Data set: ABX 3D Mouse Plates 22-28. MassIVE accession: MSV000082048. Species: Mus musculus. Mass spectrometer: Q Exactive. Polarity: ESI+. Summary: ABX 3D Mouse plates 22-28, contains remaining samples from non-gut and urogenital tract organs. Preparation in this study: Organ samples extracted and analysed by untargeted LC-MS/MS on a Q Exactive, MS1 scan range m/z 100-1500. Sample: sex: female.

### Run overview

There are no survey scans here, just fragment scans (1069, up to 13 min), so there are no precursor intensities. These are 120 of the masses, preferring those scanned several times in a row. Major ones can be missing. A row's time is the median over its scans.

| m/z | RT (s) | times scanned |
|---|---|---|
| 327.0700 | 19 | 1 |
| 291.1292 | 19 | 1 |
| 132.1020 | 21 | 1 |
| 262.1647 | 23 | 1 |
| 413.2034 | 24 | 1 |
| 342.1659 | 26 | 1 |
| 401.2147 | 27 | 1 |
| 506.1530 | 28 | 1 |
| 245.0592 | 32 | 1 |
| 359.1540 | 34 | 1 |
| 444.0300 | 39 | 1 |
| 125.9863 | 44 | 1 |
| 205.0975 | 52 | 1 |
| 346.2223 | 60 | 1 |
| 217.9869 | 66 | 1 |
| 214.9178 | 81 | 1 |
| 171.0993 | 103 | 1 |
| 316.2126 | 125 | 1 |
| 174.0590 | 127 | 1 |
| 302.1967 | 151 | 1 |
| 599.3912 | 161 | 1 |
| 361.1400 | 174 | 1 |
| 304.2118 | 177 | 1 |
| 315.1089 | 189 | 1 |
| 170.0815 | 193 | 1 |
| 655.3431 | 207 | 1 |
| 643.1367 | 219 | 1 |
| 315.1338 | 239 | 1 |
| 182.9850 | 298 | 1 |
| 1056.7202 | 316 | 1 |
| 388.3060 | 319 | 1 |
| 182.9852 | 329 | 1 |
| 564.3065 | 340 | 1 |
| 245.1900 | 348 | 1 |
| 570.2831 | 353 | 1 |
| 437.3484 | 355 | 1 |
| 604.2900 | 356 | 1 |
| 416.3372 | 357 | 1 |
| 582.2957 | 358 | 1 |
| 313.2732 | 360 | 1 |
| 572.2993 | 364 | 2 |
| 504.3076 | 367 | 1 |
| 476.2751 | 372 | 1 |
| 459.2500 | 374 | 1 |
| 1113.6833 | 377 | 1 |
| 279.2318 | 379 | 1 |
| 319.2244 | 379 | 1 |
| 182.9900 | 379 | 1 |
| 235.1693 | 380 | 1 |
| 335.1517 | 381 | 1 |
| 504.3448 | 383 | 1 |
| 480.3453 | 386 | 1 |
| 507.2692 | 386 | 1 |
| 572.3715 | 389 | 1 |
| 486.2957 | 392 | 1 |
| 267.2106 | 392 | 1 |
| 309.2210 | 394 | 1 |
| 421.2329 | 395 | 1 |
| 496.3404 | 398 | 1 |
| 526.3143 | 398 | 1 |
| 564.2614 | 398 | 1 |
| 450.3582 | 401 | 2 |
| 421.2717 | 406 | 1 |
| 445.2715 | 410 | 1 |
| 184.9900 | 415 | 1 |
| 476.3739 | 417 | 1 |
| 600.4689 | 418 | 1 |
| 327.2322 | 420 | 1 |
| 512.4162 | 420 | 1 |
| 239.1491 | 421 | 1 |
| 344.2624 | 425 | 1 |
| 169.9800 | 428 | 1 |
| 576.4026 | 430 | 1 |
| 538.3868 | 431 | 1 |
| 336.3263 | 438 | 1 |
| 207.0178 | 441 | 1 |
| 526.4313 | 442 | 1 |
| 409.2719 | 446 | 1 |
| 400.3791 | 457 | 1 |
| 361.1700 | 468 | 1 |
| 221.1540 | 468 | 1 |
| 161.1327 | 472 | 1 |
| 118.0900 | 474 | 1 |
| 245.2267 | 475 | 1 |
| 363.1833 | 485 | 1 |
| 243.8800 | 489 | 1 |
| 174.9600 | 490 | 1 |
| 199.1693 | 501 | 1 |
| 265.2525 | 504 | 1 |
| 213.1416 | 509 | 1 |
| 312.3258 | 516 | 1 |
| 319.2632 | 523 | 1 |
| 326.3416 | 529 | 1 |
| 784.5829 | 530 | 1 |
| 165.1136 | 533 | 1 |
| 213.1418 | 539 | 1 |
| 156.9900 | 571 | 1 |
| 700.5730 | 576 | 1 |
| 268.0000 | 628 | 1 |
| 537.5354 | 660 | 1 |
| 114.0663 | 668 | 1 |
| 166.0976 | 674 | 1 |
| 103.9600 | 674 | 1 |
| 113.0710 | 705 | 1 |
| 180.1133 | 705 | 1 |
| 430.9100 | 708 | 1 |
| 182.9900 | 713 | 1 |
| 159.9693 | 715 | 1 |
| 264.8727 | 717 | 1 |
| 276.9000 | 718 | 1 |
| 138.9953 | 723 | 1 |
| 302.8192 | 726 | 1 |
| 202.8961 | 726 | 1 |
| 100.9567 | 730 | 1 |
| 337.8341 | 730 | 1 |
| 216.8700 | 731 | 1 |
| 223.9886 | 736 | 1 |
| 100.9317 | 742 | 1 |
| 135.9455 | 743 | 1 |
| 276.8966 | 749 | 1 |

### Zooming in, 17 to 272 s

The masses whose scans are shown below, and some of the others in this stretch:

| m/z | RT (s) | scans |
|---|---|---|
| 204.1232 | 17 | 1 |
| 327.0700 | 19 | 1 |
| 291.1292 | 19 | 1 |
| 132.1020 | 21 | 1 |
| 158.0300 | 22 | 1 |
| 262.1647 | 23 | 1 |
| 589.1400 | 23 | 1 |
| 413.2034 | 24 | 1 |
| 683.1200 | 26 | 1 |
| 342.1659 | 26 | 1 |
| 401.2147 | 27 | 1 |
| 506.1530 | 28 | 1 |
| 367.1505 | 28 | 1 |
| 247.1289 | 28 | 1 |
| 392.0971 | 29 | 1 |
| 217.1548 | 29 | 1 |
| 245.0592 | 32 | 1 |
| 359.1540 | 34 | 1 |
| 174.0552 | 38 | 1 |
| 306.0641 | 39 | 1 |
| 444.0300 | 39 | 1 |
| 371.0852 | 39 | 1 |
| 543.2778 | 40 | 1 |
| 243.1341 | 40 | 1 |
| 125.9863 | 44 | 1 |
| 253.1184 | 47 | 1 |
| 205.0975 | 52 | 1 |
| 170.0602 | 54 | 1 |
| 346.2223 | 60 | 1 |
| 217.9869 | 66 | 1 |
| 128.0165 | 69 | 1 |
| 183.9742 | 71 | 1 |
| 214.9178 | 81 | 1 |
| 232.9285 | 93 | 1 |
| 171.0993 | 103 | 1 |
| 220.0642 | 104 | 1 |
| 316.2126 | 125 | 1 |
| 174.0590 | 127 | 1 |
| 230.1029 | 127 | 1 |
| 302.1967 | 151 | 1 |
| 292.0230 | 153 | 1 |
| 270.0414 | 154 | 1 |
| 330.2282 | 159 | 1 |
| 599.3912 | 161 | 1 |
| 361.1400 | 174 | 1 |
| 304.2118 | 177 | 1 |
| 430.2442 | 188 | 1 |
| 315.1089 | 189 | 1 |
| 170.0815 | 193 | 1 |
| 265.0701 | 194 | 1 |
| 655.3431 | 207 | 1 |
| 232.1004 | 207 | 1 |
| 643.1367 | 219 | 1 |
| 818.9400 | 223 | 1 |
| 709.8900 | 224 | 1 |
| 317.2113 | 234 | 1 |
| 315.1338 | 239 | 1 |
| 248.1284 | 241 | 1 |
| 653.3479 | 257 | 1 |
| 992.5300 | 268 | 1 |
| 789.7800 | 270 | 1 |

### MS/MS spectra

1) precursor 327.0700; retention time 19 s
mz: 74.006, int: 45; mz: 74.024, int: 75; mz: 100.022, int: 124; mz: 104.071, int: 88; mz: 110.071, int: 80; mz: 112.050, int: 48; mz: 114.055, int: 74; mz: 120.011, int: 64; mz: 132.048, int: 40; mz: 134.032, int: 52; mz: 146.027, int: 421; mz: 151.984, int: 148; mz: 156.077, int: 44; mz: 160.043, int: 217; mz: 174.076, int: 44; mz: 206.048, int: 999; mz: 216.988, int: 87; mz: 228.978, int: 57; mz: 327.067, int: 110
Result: Best ion formula, uncertain: C10H19N2O6S2+.
Fragment ions:
- 74.006: C2H4NS+
- 74.024: C2H4NO2+
- 100.022: C4H6NS+
- 104.071: C4H10NO2+
- 114.055: C5H8NO2+
- 120.011: C3H6NO2S+
- 132.048: C5H10NOS+
- 146.027: C5H8NO2S+
- 151.984: C3H6NO2S2+
- 160.043: C6H10NO2S+
- 174.076: C7H12NO4+
- 206.048: C7H12NO4S+
- 327.067: C10H19N2O6S2+ precursor

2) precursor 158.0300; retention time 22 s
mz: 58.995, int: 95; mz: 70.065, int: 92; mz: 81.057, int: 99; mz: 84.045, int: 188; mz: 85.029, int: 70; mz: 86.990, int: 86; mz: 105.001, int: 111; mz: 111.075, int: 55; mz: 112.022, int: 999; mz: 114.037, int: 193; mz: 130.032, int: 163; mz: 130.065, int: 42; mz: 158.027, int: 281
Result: No confident formula. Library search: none.

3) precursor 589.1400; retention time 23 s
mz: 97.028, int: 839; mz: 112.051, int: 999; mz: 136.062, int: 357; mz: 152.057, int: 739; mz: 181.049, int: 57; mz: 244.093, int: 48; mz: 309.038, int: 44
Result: [M+H]+ of C19H25N8O12P; a weak lead is Nc1ccn(C2OC(COP(=O)(O)OC3C(CO)OC(n4cnc5c(=O)[nH]c(N)nc54)C3O)C(O)C2O)c(=O)n1 or something close to it. Likely class: Pyrimidine nucleotides.
Possible structures for C19H25N8O12P [M+H]+ (probability):
- Nc1ccn(C2OC(COP(=O)(O)OC3C(CO)OC(n4cnc5c(=O)[nH]c(N)nc54)C3O)C(O)C2O)c(=O)n1: 0.16
- Nc1ccn(C2OC(CO)C(OP(=O)(O)OCC3OC(n4cnc5c(=O)[nH]c(N)nc54)C(O)C3O)C2O)c(=O)n1: 0.06
- N=c1ccn(C2OC(CO)C(O)C2OP(=O)(O)OCC2OC(n3cnc4c(O)nc(=N)[nH]c43)C(O)C2O)c(O)n1: 0.03
- something else: 0.75
Fragment ions:
- 97.028: C5H5O2+
- 112.051: C4H6N3O+
- 136.062: C5H6N5+
- 152.057: C5H6N5O+

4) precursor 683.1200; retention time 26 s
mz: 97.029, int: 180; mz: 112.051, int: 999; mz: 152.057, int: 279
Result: Fragments with one fitting formula: 112.051 C4H6N3O+, 97.029 C5H5O2+. No confident formula. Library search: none.

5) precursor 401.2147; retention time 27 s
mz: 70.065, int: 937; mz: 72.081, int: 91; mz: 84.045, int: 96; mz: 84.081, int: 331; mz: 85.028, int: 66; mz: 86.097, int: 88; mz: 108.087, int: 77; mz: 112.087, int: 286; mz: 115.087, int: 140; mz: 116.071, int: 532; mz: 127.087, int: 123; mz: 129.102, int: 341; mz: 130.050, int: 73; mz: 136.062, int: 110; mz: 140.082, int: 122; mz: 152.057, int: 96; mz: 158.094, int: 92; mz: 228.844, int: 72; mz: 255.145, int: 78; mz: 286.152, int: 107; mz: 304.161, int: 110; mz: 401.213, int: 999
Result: Likely formula C16H28N6O6 ([M+H]+, ion C16H29N6O6+). Likely class: Polypeptides.
Fragment ions:
- 70.065: C4H8N+
- 72.081: C4H10N+
- 84.045: C4H6NO+
- 84.081: C5H10N+
- 85.028: C4H5O2+
- 86.097: C5H12N+
- 112.087: C5H10N3+
- 115.087: C5H11N2O+
- 116.071: C5H10NO2+
- 127.087: C6H11N2O+
- 129.102: C6H13N2O+
- 130.050: C5H8NO3+
- 136.062: C5H6N5+
- 140.082: C6H10N3O+
- 152.057: C5H6N5O+
- 255.145: C11H19N4O3+
- 286.152: C11H20N5O4+
- 304.161: C11H22N5O5+
- 401.213: C16H29N6O6+ precursor

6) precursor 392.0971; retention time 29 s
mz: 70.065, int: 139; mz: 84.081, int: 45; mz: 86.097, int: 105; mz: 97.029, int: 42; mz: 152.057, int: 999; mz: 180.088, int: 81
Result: Likely formula C12H18N5O8P ([M+H]+, ion C12H19N5O8P+). Likely class: Purine nucleotides.
Possible structures for C12H18N5O8P [M+H]+ (probability):
- CCOP(=O)(O)OC1C(CO)OC(n2cnc3c(=O)[nH]c(N)nc32)C1O: 0.45
- CCOP(=O)(O)OCC1OC(n2cnc3c(=O)[nH]c(N)nc32)C(O)C1O (in silico): 0.07
- something else: 0.48
Fragment ions:
- 70.065: C4H8N+
- 84.081: C5H10N+
- 86.097: C5H12N+
- 97.029: C5H5O2+
- 152.057: C5H6N5O+

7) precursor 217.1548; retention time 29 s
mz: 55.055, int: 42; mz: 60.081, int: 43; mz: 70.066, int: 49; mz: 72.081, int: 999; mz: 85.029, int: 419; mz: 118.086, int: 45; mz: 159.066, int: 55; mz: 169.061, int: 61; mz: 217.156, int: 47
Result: Likely formula C10H20N2O3 ([M+H]+, ion C10H21N2O3+). Likely class: Carboxylic acids and derivatives.
Possible structures for C10H20N2O3 [M+H]+ (probability):
- Valylvaline, CC(C)C(N)C(=O)NC(C(=O)O)C(C)C: 0.21
- 2-(2-aminopentanoylamino)-3-methylbutanoic acid, CCCC(N)C(=O)NC(C(=O)O)C(C)C: 0.03
- something else: 0.76
Fragment ions:
- 55.055: C4H7+
- 60.081: C3H10N+
- 70.066: C4H8N+
- 72.081: C4H10N+
- 85.029: C4H5O2+
- 118.086: C5H12NO2+
- 217.156: C10H21N2O3+ precursor

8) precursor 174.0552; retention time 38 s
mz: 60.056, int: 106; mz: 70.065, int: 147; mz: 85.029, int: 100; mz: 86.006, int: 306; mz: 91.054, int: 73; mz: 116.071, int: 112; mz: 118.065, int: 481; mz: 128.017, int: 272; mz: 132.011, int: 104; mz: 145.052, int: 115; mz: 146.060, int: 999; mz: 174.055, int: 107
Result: Composition C10H8NO2+; not identified further.
Fragment ions:
- 85.029: C4H5O2+
- 91.054: C7H7+
- 118.065: C8H8N+
- 145.052: C9H7NO+•
- 146.060: C9H8NO+
- 174.055: C10H8NO2+ precursor

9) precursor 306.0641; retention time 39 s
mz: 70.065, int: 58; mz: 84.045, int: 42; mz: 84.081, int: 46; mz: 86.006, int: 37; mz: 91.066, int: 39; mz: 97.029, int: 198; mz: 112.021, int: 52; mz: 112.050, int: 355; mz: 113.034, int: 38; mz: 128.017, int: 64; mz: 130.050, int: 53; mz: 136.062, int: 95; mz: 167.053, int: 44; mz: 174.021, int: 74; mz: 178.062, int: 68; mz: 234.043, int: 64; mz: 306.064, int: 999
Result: Losses from the precursor: C5H8O4 to 174.021. Fragments with one fitting formula: 136.062 C5H6N5+, 130.050 C5H8NO3+, 112.050 C4H6N3O+, 97.029 C5H5O2+, 84.081 C5H10N+, 84.045 C4H6NO+, 70.065 C4H8N+. Commonly read as 136.062 (protonated adenine), 70.065 (proline immonium), though other structures fit. Tentative formulas, best first: C14H13ClN3O3+, score 0.48. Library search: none.

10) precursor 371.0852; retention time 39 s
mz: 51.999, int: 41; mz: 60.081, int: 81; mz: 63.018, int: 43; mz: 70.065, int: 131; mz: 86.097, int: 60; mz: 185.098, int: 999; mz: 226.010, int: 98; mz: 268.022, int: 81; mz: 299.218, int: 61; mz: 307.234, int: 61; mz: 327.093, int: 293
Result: Fragments with one fitting formula: 86.097 C5H12N+, 70.065 C4H8N+, 60.081 C3H10N+. Tentative formulas, best first: C16H14F3N2O5+, score 0.49. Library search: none.

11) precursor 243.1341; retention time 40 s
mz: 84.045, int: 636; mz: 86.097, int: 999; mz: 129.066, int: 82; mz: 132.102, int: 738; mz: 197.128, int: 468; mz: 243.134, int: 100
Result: Composition C11H19N2O4+; not identified further. Likely class: Carboxylic acids and derivatives.
Fragment ions:
- 84.045: C4H6NO+
- 86.097: C5H12N+
- 129.066: C5H9N2O2+
- 132.102: C6H14NO2+
- 197.128: C10H17N2O2+
- 243.134: C11H19N2O4+ precursor

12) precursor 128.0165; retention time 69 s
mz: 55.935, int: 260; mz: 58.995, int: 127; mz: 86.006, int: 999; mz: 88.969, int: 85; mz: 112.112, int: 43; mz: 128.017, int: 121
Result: Composition C5H6NOS+; not identified further. Possibly formed in the source.
Fragment ions:
- 58.995: C2H3S+
- 86.006: C3H4NS+
- 128.017: C5H6NOS+ precursor

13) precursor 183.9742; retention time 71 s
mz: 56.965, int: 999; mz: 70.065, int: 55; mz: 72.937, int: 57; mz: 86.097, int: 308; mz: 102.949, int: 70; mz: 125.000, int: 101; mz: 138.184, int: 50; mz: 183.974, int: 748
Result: No confident formula. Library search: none.

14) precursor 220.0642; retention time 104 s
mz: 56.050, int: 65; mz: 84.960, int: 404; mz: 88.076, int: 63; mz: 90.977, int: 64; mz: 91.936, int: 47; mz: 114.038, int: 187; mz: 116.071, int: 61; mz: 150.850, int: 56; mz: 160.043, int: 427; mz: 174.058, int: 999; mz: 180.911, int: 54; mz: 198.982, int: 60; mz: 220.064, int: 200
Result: Likely formula C8H13NO4S ([M+H]+, ion C8H14NO4S+). Likely class: Carboxylic acids and derivatives.
Possible structures for C8H13NO4S [M+H]+ (probability):
- COC(=O)C(C)N1CSCC1C(=O)O (in silico): 0.16
- something else: 0.84
Fragment ions:
- 56.050: C3H6N+
- 88.076: C4H10NO+
- 114.038: C5H8NS+
- 116.071: C5H10NO2+
- 160.043: C6H10NO2S+
- 174.058: C7H12NO2S+
- 220.064: C8H14NO4S+ precursor

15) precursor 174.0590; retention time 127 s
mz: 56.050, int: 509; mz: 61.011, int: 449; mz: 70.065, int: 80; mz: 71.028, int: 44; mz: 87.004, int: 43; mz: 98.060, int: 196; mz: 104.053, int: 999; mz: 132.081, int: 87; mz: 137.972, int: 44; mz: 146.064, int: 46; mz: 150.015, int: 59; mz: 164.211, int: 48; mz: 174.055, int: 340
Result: [M+H-H2O]+ of N-acetyl-dl-methionine (C7H13NO3S); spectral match. CSCCC(NC(C)=O)C(=O)O Isomers are not excluded. Belongs to Carboxylic acids and derivatives.
Fragment ions:
- 56.050: C3H6N+
- 61.011: C2H5S+
- 98.060: C5H8NO+
- 104.053: C4H10NS+
- 146.064: C6H12NOS+

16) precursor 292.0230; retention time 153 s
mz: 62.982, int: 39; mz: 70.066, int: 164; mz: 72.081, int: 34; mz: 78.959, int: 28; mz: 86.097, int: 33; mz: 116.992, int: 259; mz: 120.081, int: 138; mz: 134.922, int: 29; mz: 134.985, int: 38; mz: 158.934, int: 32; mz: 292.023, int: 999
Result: Fragments with one fitting formula: 86.097 C5H12N+, 72.081 C4H10N+, 70.066 C4H8N+. Commonly read as 70.066 (proline immonium), though other structures fit. No confident formula. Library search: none.

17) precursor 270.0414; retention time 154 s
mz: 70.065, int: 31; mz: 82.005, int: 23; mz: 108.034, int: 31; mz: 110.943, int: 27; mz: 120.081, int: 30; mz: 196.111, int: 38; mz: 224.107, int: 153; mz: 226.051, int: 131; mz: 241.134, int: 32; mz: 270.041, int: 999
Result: Losses from the precursor: CO2 to 226.051. Fragments with one fitting formula: 120.081 C8H10N+. Commonly read as 120.081 (phenylalanine immonium), though other structures fit. No confident formula. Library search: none.

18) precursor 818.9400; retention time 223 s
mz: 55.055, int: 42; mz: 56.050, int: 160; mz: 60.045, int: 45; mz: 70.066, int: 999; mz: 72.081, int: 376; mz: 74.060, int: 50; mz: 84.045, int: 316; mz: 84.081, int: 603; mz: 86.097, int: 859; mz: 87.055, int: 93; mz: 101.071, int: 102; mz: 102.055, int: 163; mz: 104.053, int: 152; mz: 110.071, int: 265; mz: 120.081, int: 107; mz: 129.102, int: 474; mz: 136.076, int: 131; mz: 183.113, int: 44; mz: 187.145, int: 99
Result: Fragments with one fitting formula: 136.076 C8H10NO+, 129.102 C6H13N2O+, 120.081 C8H10N+, 110.071 C5H8N3+, 102.055 C4H8NO2+, 101.071 C4H9N2O+, 87.055 C3H7N2O+, 86.097 C5H12N+, 84.081 C5H10N+, 84.045 C4H6NO+, 72.081 C4H10N+, 70.066 C4H8N+, 56.050 C3H6N+. Commonly read as 110.071 (histidine immonium), 86.097 (leucine or isoleucine immonium), 84.081 (lysine or pipecolate immonium), though other structures fit. No confident formula. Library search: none.

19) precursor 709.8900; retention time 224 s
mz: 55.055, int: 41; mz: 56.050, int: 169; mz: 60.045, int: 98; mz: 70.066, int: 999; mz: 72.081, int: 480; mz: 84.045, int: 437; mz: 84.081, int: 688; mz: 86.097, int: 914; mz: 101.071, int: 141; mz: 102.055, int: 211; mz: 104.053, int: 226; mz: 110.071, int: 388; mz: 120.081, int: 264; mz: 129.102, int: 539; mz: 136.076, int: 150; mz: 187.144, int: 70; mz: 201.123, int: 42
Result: Fragments with one fitting formula: 136.076 C8H10NO+, 129.102 C6H13N2O+, 120.081 C8H10N+, 110.071 C5H8N3+, 102.055 C4H8NO2+, 101.071 C4H9N2O+, 86.097 C5H12N+, 84.081 C5H10N+, 84.045 C4H6NO+, 72.081 C4H10N+, 70.066 C4H8N+, 60.045 C2H6NO+, 56.050 C3H6N+. Commonly read as 136.076 (tyrosine immonium), 120.081 (phenylalanine immonium), 110.071 (histidine immonium), though other structures fit. No confident formula. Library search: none.

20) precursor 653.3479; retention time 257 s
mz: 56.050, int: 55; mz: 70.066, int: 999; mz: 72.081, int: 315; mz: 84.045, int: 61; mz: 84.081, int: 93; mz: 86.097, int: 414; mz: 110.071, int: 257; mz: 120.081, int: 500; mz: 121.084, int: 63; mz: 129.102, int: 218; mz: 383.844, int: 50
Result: Fragments with one fitting formula: 129.102 C6H13N2O+, 120.081 C8H10N+, 110.071 C5H8N3+, 86.097 C5H12N+, 84.081 C5H10N+, 84.045 C4H6NO+, 72.081 C4H10N+, 70.066 C4H8N+, 56.050 C3H6N+. Commonly read as 120.081 (phenylalanine immonium), 110.071 (histidine immonium), 86.097 (leucine or isoleucine immonium), though other structures fit. No confident formula. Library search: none.

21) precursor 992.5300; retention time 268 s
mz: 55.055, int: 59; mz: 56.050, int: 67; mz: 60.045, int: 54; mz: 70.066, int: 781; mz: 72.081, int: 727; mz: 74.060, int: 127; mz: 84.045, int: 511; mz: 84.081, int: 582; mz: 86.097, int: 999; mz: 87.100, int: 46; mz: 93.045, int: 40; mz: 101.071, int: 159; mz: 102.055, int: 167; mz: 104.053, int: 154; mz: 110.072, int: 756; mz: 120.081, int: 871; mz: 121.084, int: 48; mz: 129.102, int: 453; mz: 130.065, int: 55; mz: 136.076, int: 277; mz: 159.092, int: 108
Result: Fragments with one fitting formula: 159.092 C10H11N2+, 136.076 C8H10NO+, 130.065 C9H8N+, 129.102 C6H13N2O+, 120.081 C8H10N+, 110.072 C5H8N3+, 102.055 C4H8NO2+, 101.071 C4H9N2O+, 86.097 C5H12N+, 84.081 C5H10N+, 84.045 C4H6NO+, 74.060 C3H8NO+, 72.081 C4H10N+, 70.066 C4H8N+, 60.045 C2H6NO+, 56.050 C3H6N+. Commonly read as 136.076 (tyrosine immonium), 120.081 (phenylalanine immonium), 110.072 (histidine immonium), though other structures fit. No confident formula. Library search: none.

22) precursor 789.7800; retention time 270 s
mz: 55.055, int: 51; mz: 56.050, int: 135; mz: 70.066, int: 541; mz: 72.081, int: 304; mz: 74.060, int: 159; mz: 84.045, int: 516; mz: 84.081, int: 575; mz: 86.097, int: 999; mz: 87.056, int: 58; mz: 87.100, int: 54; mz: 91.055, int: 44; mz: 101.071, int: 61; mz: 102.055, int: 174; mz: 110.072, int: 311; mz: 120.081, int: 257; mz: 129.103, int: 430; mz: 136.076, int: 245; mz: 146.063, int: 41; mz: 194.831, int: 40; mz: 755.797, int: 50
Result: Fragments with one fitting formula: 136.076 C8H10NO+, 129.103 C6H13N2O+, 120.081 C8H10N+, 110.072 C5H8N3+, 102.055 C4H8NO2+, 101.071 C4H9N2O+, 87.056 C3H7N2O+, 86.097 C5H12N+, 84.081 C5H10N+, 84.045 C4H6NO+, 74.060 C3H8NO+, 72.081 C4H10N+, 70.066 C4H8N+, 56.050 C3H6N+, 55.055 C4H7+. Commonly read as 136.076 (tyrosine immonium), 120.081 (phenylalanine immonium), 110.072 (histidine immonium), though other structures fit. No confident formula. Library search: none.

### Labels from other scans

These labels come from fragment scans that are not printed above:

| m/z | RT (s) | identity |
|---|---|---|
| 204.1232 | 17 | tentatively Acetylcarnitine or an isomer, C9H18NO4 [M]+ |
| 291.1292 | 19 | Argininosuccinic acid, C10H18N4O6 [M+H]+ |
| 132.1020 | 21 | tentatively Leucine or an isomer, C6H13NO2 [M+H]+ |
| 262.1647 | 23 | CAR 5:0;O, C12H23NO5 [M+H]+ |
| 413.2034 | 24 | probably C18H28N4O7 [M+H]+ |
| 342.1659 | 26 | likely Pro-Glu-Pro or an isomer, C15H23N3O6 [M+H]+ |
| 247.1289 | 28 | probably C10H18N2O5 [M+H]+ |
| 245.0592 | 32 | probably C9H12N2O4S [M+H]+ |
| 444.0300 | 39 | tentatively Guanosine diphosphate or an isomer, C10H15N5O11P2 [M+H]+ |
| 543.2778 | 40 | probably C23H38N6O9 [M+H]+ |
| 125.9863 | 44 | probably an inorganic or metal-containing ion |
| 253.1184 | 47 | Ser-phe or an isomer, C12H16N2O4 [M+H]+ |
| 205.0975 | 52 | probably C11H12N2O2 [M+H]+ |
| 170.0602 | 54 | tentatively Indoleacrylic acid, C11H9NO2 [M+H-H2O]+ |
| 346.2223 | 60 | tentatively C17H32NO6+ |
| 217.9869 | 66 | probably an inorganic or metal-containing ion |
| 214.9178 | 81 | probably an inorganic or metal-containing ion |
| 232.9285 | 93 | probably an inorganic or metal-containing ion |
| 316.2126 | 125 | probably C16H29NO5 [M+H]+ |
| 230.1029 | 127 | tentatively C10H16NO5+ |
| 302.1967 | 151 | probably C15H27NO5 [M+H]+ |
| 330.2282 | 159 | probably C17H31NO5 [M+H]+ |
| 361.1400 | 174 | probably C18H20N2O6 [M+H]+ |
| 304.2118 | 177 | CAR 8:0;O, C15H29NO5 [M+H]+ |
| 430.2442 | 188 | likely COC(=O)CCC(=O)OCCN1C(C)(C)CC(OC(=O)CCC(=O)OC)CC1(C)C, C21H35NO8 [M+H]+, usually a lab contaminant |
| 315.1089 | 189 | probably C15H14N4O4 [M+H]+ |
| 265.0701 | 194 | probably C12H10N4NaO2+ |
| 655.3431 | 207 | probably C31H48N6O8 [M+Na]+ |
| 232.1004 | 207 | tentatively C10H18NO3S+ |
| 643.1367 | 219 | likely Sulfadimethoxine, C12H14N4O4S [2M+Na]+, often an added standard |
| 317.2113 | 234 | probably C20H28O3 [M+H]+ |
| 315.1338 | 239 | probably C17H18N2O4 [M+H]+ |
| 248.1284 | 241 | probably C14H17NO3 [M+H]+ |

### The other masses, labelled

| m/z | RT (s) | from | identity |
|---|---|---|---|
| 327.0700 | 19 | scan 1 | tentatively C10H19N2O6S2+ |
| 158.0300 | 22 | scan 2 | unknown |
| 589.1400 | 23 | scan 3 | tentatively Nc1ccn(C2OC(COP(=O)(O)OC3C(CO)OC(n4cnc5c(=O)[nH]c(N)nc54)C3O)C(O)C2O)c(=O)n1 or an isomer, C19H25N8O12P [M+H]+ |
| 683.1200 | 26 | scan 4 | unknown |
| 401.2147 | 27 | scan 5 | probably C16H28N6O6 [M+H]+ |
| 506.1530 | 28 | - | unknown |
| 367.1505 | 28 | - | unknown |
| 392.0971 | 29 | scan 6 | probably C12H18N5O8P [M+H]+ |
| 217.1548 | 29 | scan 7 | probably C10H20N2O3 [M+H]+ |
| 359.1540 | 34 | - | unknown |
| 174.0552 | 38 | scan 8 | C10H8NO2+ |
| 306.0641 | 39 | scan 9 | unknown |
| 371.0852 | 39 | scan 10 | unknown |
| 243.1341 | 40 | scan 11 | C11H19N2O4+ |
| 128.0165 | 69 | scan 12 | C5H6NOS+ |
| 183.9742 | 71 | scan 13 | unknown |
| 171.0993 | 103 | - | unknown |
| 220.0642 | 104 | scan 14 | probably C8H13NO4S [M+H]+ |
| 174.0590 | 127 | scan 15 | putatively N-acetyl-dl-methionine, C7H13NO3S [M+H-H2O]+ |
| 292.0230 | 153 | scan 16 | unknown |
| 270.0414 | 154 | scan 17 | unknown |
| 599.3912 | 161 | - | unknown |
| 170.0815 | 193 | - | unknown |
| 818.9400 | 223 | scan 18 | unknown |
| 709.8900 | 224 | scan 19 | unknown |
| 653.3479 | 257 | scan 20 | unknown |
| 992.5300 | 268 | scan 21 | unknown |
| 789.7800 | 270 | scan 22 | unknown |